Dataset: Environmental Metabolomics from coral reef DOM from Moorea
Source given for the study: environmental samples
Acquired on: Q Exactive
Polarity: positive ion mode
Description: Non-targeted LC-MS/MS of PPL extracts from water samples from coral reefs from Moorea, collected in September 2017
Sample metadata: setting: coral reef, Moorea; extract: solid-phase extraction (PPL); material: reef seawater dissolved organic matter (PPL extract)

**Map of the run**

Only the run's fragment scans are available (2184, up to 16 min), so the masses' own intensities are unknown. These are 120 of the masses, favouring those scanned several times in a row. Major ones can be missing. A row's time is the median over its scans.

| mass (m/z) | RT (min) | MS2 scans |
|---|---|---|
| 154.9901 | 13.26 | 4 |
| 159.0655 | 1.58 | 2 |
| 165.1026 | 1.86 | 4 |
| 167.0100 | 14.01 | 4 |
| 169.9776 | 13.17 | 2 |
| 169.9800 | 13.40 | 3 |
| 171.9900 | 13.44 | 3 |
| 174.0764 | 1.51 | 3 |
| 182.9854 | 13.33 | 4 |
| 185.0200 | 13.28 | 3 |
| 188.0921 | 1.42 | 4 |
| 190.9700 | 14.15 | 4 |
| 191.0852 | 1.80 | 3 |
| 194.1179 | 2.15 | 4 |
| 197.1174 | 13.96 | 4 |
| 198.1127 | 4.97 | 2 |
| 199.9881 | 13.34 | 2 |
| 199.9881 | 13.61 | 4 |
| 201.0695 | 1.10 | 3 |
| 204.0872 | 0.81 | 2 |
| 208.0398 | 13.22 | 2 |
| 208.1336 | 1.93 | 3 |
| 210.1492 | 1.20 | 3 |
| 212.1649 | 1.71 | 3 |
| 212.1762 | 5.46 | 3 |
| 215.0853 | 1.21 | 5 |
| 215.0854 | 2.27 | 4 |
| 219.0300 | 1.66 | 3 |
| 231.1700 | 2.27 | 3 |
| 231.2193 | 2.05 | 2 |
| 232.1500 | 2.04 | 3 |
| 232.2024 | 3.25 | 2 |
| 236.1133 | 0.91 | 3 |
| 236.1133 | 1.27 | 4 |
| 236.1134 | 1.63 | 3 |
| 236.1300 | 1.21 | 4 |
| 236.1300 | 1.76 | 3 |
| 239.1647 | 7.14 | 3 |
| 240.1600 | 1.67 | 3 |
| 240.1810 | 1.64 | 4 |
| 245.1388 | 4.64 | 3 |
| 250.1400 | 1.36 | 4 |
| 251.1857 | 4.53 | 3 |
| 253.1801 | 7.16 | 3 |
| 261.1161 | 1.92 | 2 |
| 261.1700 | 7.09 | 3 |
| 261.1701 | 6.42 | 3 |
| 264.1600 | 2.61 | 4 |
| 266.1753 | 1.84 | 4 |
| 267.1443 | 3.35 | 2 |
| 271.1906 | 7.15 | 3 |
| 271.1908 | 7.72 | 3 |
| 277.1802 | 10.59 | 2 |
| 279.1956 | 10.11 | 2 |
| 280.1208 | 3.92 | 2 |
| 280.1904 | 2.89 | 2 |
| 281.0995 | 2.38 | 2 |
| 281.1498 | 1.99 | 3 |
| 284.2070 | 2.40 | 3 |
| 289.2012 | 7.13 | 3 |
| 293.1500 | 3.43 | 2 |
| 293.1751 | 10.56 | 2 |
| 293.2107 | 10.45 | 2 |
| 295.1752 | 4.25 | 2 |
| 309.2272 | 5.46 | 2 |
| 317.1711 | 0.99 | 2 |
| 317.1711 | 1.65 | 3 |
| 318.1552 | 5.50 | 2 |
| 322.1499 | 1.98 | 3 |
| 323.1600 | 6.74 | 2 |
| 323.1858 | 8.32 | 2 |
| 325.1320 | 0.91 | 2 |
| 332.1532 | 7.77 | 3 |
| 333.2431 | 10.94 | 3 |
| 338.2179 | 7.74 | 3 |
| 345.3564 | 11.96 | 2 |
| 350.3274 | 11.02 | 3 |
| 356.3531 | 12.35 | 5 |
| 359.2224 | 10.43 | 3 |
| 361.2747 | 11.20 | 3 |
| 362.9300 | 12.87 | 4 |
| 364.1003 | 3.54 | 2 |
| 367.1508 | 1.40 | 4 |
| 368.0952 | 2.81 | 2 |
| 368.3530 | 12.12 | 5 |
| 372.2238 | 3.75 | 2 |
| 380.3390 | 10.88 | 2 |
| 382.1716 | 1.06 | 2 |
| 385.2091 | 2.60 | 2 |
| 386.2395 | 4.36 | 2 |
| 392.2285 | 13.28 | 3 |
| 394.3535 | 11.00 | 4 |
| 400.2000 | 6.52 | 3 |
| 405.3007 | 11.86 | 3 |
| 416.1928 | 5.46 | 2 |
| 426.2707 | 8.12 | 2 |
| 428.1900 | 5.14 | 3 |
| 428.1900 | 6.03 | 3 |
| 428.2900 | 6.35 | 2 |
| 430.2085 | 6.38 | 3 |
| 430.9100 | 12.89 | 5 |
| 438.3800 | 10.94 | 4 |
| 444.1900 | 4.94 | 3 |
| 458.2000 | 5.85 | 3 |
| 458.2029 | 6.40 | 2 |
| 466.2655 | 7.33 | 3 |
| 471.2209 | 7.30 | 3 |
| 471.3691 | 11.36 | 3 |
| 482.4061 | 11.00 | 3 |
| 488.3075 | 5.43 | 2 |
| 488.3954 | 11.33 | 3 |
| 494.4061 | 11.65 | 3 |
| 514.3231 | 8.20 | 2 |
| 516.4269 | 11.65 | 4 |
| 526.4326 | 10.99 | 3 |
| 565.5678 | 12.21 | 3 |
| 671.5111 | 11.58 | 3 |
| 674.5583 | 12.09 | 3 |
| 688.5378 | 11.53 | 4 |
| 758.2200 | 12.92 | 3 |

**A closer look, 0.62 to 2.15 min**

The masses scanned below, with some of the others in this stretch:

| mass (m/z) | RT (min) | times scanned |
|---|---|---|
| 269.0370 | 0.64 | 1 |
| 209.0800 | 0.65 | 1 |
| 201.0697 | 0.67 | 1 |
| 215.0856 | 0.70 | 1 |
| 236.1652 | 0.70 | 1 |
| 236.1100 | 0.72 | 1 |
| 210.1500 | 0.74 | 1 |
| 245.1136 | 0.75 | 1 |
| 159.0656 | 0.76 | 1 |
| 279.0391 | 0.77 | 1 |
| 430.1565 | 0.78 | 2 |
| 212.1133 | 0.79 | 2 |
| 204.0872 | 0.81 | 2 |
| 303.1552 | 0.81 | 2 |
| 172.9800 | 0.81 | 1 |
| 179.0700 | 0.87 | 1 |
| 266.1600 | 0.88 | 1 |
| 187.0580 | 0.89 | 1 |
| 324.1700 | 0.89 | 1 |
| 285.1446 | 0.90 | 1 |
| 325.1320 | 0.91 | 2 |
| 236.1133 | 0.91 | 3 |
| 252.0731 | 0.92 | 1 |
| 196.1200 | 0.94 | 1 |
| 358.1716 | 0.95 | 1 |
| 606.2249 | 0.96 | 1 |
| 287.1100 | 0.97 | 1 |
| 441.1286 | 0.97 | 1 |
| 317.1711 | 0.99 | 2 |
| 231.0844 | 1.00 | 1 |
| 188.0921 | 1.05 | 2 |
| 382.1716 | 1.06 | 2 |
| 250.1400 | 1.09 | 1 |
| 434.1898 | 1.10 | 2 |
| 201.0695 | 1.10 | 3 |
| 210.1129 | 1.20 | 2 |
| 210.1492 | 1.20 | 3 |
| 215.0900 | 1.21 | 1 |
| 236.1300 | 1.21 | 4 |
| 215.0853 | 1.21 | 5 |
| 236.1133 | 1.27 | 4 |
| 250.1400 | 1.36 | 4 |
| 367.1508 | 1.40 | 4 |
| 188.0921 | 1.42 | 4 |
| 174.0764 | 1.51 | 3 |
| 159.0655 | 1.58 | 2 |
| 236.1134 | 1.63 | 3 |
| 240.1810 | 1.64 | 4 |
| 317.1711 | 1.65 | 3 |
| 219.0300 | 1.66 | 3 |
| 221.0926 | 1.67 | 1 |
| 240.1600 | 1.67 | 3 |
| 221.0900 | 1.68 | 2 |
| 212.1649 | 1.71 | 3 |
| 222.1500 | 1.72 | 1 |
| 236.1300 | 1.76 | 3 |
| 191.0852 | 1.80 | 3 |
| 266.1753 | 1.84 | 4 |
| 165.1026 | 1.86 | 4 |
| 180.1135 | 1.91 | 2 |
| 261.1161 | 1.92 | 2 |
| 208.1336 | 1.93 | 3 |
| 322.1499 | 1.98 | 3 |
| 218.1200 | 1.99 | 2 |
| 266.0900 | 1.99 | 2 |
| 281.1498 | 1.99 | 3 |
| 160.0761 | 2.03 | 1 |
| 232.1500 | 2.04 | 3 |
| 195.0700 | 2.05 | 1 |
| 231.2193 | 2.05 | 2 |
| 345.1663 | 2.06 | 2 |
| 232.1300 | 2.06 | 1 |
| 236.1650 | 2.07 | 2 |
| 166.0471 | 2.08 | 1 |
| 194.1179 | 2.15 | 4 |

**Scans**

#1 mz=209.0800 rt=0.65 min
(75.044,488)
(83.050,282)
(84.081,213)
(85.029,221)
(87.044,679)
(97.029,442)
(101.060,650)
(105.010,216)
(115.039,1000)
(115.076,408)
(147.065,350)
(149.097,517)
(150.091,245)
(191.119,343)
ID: Low-mass fragments fit 149.097 C10H13O+, 115.076 C6H11O2+, 115.039 C5H7O3+, 101.060 C5H9O2+, 97.029 C5H5O2+, 87.044 C4H7O2+, 85.029 C4H5O2+, 83.050 C5H7O+, 75.044 C3H7O2+.

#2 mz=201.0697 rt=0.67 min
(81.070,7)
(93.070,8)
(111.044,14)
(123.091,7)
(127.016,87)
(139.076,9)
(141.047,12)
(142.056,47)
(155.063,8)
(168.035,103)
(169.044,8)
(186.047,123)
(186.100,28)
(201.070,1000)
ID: Likely formula C8H12N2O2S ([M+H]+, ion C8H13N2O2S+). Estimated probability 0.85.
Fragment ions: 81.070 C6H9+ (loss of C2H4N2O2S) | 93.070 C7H9+ (loss of CH4N2O2S) | 111.044 C6H7O2+ (loss of C2H6N2S) | 123.091 C7H11N2+ (loss of CH2O2S) | 139.076 C8H11O2+ (loss of H2N2S) | 155.063 C7H11N2S+ (loss of CH2O2) | 168.035 C7H8N2OS+• | 169.044 C7H9N2OS+ (loss of CH4O) | 186.047 C7H10N2O2S+• | 201.070 precursor

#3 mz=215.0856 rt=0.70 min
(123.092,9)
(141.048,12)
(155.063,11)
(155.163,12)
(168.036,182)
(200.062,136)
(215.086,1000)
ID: Ranked ion formulas (unconfirmed): C9H15N2O2S+ 0.69. The first would be C9H14N2O2S as [M+H]+. Assuming C9H15N2O2S+: peaks explained: 155.063 C7H11N2S+, 141.048 C6H9N2S+, 123.092 C7H11N2+.

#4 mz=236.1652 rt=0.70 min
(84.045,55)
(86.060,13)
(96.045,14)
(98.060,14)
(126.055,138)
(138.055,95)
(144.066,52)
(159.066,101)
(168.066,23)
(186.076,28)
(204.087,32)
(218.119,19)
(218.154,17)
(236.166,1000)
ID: Best ion formula, uncertain: C14H22NO2+. Estimated probability 0.55.
Fragment ions: 84.045 C4H6NO+ (loss of C10H16O) | 86.060 C4H8NO+ (loss of C10H14O) | 96.045 C5H6NO+ (loss of C9H16O) | 98.060 C5H8NO+ (loss of C9H14O) | 126.055 C6H8NO2+ (loss of C8H14) | 138.055 C7H8NO2+ (loss of C7H14) | 218.154 C14H20NO+ (loss of H2O) | 236.166 precursor

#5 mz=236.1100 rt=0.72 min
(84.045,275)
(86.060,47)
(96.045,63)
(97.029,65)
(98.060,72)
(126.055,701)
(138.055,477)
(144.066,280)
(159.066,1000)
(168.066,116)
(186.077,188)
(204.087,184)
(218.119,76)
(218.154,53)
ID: Low-mass fragments fit 98.060 C5H8NO+, 96.045 C5H6NO+, 84.045 C4H6NO+. Often a marker: 84.045 (glutamate or glutamine fragment); isomers are possible.

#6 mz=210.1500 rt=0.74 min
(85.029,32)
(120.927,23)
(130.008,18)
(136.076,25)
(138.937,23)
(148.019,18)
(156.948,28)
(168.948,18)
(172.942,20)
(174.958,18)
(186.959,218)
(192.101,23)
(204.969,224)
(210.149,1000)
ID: Best ion formula, uncertain: C12H20NO2+.

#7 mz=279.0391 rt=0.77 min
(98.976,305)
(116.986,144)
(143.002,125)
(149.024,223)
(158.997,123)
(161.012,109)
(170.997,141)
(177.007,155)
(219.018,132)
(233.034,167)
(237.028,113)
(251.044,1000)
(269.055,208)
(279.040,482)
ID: Likely calcium adduct ion: CaC8H15O8+. Estimated probability 0.87.

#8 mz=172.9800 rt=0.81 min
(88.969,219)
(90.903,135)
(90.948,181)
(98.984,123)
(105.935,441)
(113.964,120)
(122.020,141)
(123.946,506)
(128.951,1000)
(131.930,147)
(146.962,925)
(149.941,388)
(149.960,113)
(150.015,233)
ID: Reads as inorganic or metal-containing ion. Estimated probability 0.80.

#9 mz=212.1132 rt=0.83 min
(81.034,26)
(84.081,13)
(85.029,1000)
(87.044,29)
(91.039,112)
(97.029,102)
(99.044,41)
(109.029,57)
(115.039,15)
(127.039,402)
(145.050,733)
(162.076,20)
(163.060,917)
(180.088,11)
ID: [M+NH4]+ of C7H14O6; a weak lead is Methyl beta-galactoside, COC1OC(CO)C(O)C(O)C1O or something close to it. Estimated probability 0.51. Class: Organooxygen compounds.
Fragment ions: 85.029 C4H5O2+ | 91.039 C3H7O3+ (loss of C4H11NO3) | 97.029 C5H5O2+ | 99.044 C5H7O2+ | 109.029 C6H5O2+ | 127.039 C6H7O3+ | 145.050 C6H9O4+ | 163.060 C6H11O5+

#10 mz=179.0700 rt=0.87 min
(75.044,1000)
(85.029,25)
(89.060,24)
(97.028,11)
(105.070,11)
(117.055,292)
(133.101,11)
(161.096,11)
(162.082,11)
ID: Low-mass fragments fit 117.055 C5H9O3+, 75.044 C3H7O2+. Ranked ion formulas (unconfirmed): C10H11O3+ 0.72.

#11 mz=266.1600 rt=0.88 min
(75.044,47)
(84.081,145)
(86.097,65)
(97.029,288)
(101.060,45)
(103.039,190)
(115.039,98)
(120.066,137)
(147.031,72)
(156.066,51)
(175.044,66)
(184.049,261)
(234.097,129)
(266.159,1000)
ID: Best ion formula, uncertain: C11H24NO6+. Estimated probability 0.52.
Fragment ions: 75.044 C3H7O2+ (loss of C8H17NO4) | 84.081 C5H10N+ (loss of C6H14O6) | 86.097 C5H12N+ (loss of C6H12O6) | 97.029 C5H5O2+ | 101.060 C5H9O2+ (loss of C6H15NO4) | 103.039 C4H7O3+ (loss of C7H17NO3) | 115.039 C5H7O3+ | 120.066 C4H10NO3+ (loss of C7H14O3) | 266.159 precursor

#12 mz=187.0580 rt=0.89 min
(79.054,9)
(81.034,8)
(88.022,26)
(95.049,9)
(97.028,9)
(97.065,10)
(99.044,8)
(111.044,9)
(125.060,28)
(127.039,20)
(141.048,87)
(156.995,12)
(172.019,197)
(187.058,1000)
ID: Best ion formula, uncertain: C6H12NaO5+. This scan alone may not settle the call.

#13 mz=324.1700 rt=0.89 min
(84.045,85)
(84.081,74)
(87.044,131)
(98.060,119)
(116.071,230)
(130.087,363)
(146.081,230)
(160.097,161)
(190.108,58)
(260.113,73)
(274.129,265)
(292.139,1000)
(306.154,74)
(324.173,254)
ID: Low-mass fragments fit 160.097 C7H14NO3+, 146.081 C6H12NO3+, 130.087 C6H12NO2+, 116.071 C5H10NO2+, 98.060 C5H8NO+, 87.044 C4H7O2+, 84.081 C5H10N+, 84.045 C4H6NO+.

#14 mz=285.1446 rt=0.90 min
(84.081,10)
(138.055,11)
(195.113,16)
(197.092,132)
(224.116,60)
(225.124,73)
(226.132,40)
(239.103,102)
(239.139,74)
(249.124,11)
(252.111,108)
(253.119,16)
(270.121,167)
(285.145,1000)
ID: [M+H]+ of C13H20N2O5, probably Palythene, CC=CNC1=C(OC)C(=NCC(=O)O)CC(O)(CO)C1. Estimated probability 0.76. Class: Carboxylic acids and derivatives.
Ranked candidates for C13H20N2O5 [M+H]+: Palythene, CC=CNC1=C(OC)C(=NCC(=O)O)CC(O)(CO)C1 (0.76) | not listed (0.24)
Fragment ions: 84.081 C5H10N+ | 138.055 C7H8NO2+ (loss of C6H13NO3) | 195.113 C10H15N2O2+ (loss of C3H6O3) | 197.092 C9H13N2O3+ (loss of C4H8O2) | 224.116 C11H16N2O3+• | 225.124 C11H17N2O3+ (*N=C1CC(O)(CO)CC(NC=CC)=C1OC) | 226.132 C11H18N2O3+• | 239.103 C11H15N2O4+ (loss of C2H6O) | 239.139 C12H19N2O3+ (loss of CH2O2) | 249.124 C13H17N2O3+ (loss of 2 H2O) | 252.111 C12H16N2O4+• | 253.119 C12H17N2O4+ (loss of CH4O) | 270.121 C12H18N2O5+• | 285.145 precursor

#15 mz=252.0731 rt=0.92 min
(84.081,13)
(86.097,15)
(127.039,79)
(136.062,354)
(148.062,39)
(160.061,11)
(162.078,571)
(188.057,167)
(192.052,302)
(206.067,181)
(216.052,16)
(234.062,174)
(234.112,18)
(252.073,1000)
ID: [M+H]+ of C9H9N5O4, probably 2-(9H-purin-6-ylamino)butanedioic acid, O=C(O)CC(Nc1ncnc2[nH]cnc12)C(=O)O. Estimated probability 0.70. Class: Carboxylic acids and derivatives.
Ranked candidates for C9H9N5O4 [M+H]+: 2-(9H-purin-6-ylamino)butanedioic acid, O=C(O)CC(Nc1ncnc2[nH]cnc12)C(=O)O (0.70) | not listed (0.30)
Fragment ions: 127.039 C6H7O3+ (loss of C3H3N5O) | 136.062 C5H6N5+ protonated adenine | 148.062 C6H6N5+ (loss of C3H4O4) | 162.078 C7H8N5+ (loss of C2H2O4) | 188.057 C8H6N5O+ (loss of CH2O2 + H2O) | 192.052 C7H6N5O2+ (*C(Nc1ncnc2[nH]cnc12)C(=O)O) | 206.067 C8H8N5O2+ (loss of CH2O2) | 234.062 C9H8N5O3+ (loss of H2O) | 252.073 precursor

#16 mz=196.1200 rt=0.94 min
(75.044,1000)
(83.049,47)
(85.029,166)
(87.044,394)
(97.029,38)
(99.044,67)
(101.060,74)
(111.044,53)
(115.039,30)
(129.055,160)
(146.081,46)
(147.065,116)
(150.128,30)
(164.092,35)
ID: Low-mass fragments fit 75.044 C3H7O2+.

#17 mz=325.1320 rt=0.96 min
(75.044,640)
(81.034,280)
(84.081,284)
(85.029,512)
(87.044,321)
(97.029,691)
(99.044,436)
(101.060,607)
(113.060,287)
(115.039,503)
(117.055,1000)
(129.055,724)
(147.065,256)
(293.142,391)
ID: Low-mass fragments fit 147.065 C6H11O4+, 129.055 C6H9O3+, 117.055 C5H9O3+, 115.039 C5H7O3+, 113.060 C6H9O2+, 101.060 C5H9O2+, 99.044 C5H7O2+, 97.029 C5H5O2+, 87.044 C4H7O2+, 85.029 C4H5O2+, 84.081 C5H10N+, 81.034 C5H5O+, 75.044 C3H7O2+. Often a marker: 84.081 (lysine or pipecolate immonium); isomers are possible. Ranked ion formulas (unconfirmed): C15H22N2O4P+ 0.35.

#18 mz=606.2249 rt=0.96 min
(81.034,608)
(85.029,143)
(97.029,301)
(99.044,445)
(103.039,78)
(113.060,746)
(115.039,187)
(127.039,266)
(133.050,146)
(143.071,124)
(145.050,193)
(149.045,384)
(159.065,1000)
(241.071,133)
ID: Likely formula C22H36O18 ([M+NH4]+, ion C22H40NO18+). Estimated probability 0.87.
Fragment ions: 81.034 C5H5O+ | 85.029 C4H5O2+ | 97.029 C5H5O2+ | 99.044 C5H7O2+ | 103.039 C4H7O3+ | 113.060 C6H9O2+ | 115.039 C5H7O3+ | 127.039 C6H7O3+ | 133.050 C5H9O4+ | 143.071 C7H11O3+ | 145.050 C6H9O4+ | 149.045 C5H9O5+ | 159.065 C7H11O4+ | 241.071 C11H13O6+

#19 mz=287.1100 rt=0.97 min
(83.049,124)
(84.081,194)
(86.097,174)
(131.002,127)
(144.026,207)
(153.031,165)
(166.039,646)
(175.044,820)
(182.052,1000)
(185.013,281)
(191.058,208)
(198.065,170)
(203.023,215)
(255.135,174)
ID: Low-mass fragments fit 86.097 C5H12N+, 84.081 C5H10N+, 83.049 C5H7O+. Often a marker: 86.097 (leucine or isoleucine immonium), 84.081 (lysine or pipecolate immonium); isomers are possible.

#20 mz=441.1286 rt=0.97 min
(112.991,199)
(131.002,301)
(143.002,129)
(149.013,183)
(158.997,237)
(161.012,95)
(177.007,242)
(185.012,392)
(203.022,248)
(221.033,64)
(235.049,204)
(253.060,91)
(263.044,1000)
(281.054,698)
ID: Reads as metal adduct ion. Estimated probability 0.80.

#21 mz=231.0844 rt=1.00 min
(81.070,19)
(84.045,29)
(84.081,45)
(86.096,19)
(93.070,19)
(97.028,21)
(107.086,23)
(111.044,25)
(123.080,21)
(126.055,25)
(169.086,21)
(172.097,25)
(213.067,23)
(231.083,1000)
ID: Low-mass fragments fit 123.080 C8H11O+, 107.086 C8H11+, 93.070 C7H9+, 84.081 C5H10N+, 84.045 C4H6NO+, 81.070 C6H9+. Often a marker: 84.081 (lysine or pipecolate immonium), 84.045 (glutamate or glutamine fragment); isomers are possible.

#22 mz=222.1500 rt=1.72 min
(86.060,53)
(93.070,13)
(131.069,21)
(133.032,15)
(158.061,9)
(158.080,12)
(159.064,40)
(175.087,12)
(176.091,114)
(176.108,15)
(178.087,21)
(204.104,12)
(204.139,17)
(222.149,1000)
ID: Best ion formula, uncertain: C13H20NO2+.

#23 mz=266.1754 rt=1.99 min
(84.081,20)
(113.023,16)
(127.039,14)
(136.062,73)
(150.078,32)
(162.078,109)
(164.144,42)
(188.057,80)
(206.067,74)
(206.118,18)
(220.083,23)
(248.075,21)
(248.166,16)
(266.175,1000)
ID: Best ion formula, uncertain: C15H24NO3+. This scan alone may not settle the call.

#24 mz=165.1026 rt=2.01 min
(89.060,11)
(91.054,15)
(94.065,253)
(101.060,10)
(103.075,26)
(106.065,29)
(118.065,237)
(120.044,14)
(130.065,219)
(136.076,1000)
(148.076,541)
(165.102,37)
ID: [M+H]+ of C9H12N2O, probably Kynuramine, NCCC(=O)c1ccccc1N. Estimated probability 0.80. Class: Organooxygen compounds.
Ranked candidates for C9H12N2O [M+H]+: Kynuramine, NCCC(=O)c1ccccc1N (0.80) | not listed (0.20)
Fragment ions: 94.065 C6H8N+ (*c1ccccc1N) | 118.065 C8H8N+ (loss of CH5NO) | 130.065 C9H8N+ (loss of H2O + NH3) | 136.076 C8H10NO+ (loss of CH3N) | 148.076 C9H10NO+ (loss of NH3) | 165.102 precursor

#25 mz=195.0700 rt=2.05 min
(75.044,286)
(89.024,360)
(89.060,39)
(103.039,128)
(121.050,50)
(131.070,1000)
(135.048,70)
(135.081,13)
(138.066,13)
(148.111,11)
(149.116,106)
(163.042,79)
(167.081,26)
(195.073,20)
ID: Likely formula C7H14O4S ([M+H]+, ion C7H15O4S+). Estimated probability 0.83.
Fragment ions: 75.044 C3H7O2+ (loss of C4H8O2S) | 89.024 C3H5O3+ (loss of C4H10OS) | 103.039 C4H7O3+ (loss of C3H8OS) | 121.050 C4H9O4+ (loss of C3H6S) | 131.070 C6H11O3+ (loss of CH4OS) | 135.048 C5H11O2S+ (loss of C2H4O2) | 163.042 C6H11O3S+ (loss of CH4O)

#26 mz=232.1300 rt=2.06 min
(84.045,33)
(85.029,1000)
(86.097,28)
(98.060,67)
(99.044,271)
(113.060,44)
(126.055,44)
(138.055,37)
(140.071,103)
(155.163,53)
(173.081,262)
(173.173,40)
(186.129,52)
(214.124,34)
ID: Low-mass fragments fit 140.071 C7H10NO2+, 99.044 C5H7O2+, 98.060 C5H8NO+, 85.029 C4H5O2+. Ranked ion formulas (unconfirmed): C9H18N3O4+ 0.16.

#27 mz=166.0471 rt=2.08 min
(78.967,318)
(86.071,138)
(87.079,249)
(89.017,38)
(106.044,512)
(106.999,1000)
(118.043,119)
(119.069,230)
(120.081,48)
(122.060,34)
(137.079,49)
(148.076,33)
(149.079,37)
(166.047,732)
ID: Tentatively 2-[2-(methyldisulfanyl)ethyl]guanidine, CSSCCN=C(N)N (C4H11N3S2, [M+H]+). Estimated probability 0.66. Class: Organic disulfides.
Ranked candidates for C4H11N3S2 [M+H]+: 2-[2-(methyldisulfanyl)ethyl]guanidine, CSSCCN=C(N)N (0.66) | not listed (0.34)
Fragment ions: 78.967 CH3S2+ (loss of C3H9N3) | 86.071 C3H8N3+ (loss of CH4S2) | 106.999 C3H7S2+ (loss of CH5N3) | 118.043 C3H8N3S+ (loss of CH4S) | 166.047 precursor

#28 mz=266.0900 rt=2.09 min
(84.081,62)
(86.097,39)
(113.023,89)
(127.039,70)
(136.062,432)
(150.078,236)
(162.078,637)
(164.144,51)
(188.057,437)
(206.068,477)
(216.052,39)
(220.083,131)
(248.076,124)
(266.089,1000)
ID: Likely formula C10H11N5O4 ([M+H]+, ion C10H12N5O4+). Estimated probability 0.89. Class: Carboxylic acids and derivatives.
Fragment ions: 113.023 C5H5O3+ (loss of C5H7N5O) | 127.039 C6H7O3+ (loss of C4H5N5O) | 136.062 C5H6N5+ (loss of C5H6O4) | 150.078 C6H8N5+ (loss of C4H4O4) | 162.078 C7H8N5+ (loss of C3H4O4) | 188.057 C8H6N5O+ (loss of C2H6O3) | 206.068 C8H8N5O2+ (loss of C2H4O2) | 216.052 C9H6N5O2+ | 220.083 C9H10N5O2+ (loss of CH2O2) | 266.089 precursor

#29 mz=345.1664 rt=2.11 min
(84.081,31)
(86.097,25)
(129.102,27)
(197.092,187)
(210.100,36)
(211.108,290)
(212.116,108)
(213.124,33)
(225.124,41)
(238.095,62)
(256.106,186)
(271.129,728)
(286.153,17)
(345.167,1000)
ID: Likely formula C15H24N2O7 ([M+H]+, ion C15H25N2O7+). Estimated probability 0.88. Class: Carboxylic acids and derivatives.
Fragment ions: 84.081 C5H10N+ | 197.092 C9H13N2O3+ (loss of C6H12O4) | 211.108 C10H15N2O3+ (loss of C5H10O4) | 212.116 C10H16N2O3+• | 213.124 C10H17N2O3+ (loss of C5H8O4) | 225.124 C11H17N2O3+ (loss of C4H8O4) | 256.106 C11H16N2O5+• | 271.129 C12H19N2O5+ (loss of C3H6O2) | 345.167 precursor

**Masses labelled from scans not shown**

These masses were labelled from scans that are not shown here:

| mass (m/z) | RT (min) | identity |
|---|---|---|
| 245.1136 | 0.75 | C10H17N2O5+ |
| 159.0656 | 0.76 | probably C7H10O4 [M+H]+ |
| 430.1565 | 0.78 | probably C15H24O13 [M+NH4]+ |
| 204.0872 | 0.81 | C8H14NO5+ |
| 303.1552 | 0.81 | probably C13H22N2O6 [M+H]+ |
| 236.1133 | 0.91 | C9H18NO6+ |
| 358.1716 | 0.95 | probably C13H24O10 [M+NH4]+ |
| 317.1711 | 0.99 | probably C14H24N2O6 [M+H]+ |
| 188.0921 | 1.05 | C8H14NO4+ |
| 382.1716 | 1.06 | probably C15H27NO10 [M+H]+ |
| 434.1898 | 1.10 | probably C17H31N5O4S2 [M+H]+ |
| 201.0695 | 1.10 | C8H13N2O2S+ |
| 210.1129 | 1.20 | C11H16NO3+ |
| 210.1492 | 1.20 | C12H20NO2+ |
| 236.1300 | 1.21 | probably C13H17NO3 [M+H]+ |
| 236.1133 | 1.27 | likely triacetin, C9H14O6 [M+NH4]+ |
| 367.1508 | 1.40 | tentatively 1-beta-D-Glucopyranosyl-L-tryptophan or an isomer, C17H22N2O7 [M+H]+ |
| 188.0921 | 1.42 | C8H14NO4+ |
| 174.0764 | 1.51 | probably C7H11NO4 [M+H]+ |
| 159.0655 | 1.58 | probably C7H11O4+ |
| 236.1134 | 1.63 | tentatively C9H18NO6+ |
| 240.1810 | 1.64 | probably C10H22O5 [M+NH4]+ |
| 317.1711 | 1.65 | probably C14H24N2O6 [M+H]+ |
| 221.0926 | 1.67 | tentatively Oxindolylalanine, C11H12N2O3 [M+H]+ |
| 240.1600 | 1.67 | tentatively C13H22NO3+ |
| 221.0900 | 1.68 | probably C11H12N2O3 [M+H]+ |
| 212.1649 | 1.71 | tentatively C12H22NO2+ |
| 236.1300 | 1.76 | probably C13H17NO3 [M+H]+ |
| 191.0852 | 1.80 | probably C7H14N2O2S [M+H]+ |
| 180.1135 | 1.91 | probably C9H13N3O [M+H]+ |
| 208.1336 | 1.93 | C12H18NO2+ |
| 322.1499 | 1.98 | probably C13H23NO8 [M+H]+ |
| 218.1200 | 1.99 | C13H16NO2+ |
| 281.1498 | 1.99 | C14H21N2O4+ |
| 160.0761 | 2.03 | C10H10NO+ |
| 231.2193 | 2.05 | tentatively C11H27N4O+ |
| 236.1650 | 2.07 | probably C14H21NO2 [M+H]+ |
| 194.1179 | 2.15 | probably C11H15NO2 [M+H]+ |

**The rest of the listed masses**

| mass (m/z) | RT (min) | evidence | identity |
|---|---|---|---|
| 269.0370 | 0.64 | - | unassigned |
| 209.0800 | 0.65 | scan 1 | unassigned |
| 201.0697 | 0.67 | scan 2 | probably C8H12N2O2S [M+H]+ |
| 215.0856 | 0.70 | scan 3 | unassigned |
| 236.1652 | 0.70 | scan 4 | tentatively C14H22NO2+ |
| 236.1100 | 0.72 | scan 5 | unassigned |
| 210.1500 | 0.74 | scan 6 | tentatively C12H20NO2+ |
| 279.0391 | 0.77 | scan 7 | probably a calcium adduct ion |
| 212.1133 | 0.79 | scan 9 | tentatively Methyl beta-galactoside or an isomer, C7H14O6 [M+NH4]+ |
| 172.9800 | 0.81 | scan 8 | probably an inorganic or metal-containing ion |
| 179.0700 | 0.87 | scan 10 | unassigned |
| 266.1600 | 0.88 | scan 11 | tentatively C11H24NO6+ |
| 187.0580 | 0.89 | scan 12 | tentatively C6H12NaO5+ |
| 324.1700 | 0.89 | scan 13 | unassigned |
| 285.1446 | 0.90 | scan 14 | likely Palythene, C13H20N2O5 [M+H]+ |
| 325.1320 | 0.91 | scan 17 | unassigned |
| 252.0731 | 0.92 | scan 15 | likely 2-(9H-purin-6-ylamino)butanedioic acid, C9H9N5O4 [M+H]+ |
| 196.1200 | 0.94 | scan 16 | unassigned |
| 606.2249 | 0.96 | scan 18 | probably C22H36O18 [M+NH4]+ |
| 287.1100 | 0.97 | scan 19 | unassigned |
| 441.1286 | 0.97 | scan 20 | probably a metal adduct ion |
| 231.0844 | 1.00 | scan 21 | unassigned |
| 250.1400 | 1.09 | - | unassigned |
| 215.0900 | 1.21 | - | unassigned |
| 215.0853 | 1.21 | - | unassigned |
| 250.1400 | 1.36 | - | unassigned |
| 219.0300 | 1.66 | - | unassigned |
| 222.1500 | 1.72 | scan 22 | tentatively C13H20NO2+ |
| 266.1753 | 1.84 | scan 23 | tentatively C15H24NO3+ |
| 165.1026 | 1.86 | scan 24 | likely Kynuramine, C9H12N2O [M+H]+ |
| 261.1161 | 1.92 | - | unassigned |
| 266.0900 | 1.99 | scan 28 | probably C10H11N5O4 [M+H]+ |
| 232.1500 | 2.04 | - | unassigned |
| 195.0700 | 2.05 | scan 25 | probably C7H14O4S [M+H]+ |
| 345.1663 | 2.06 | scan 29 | probably C15H24N2O7 [M+H]+ |
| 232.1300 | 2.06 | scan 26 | unassigned |
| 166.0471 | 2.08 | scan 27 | tentatively 2-[2-(methyldisulfanyl)ethyl]guanidine, C4H11N3S2 [M+H]+ |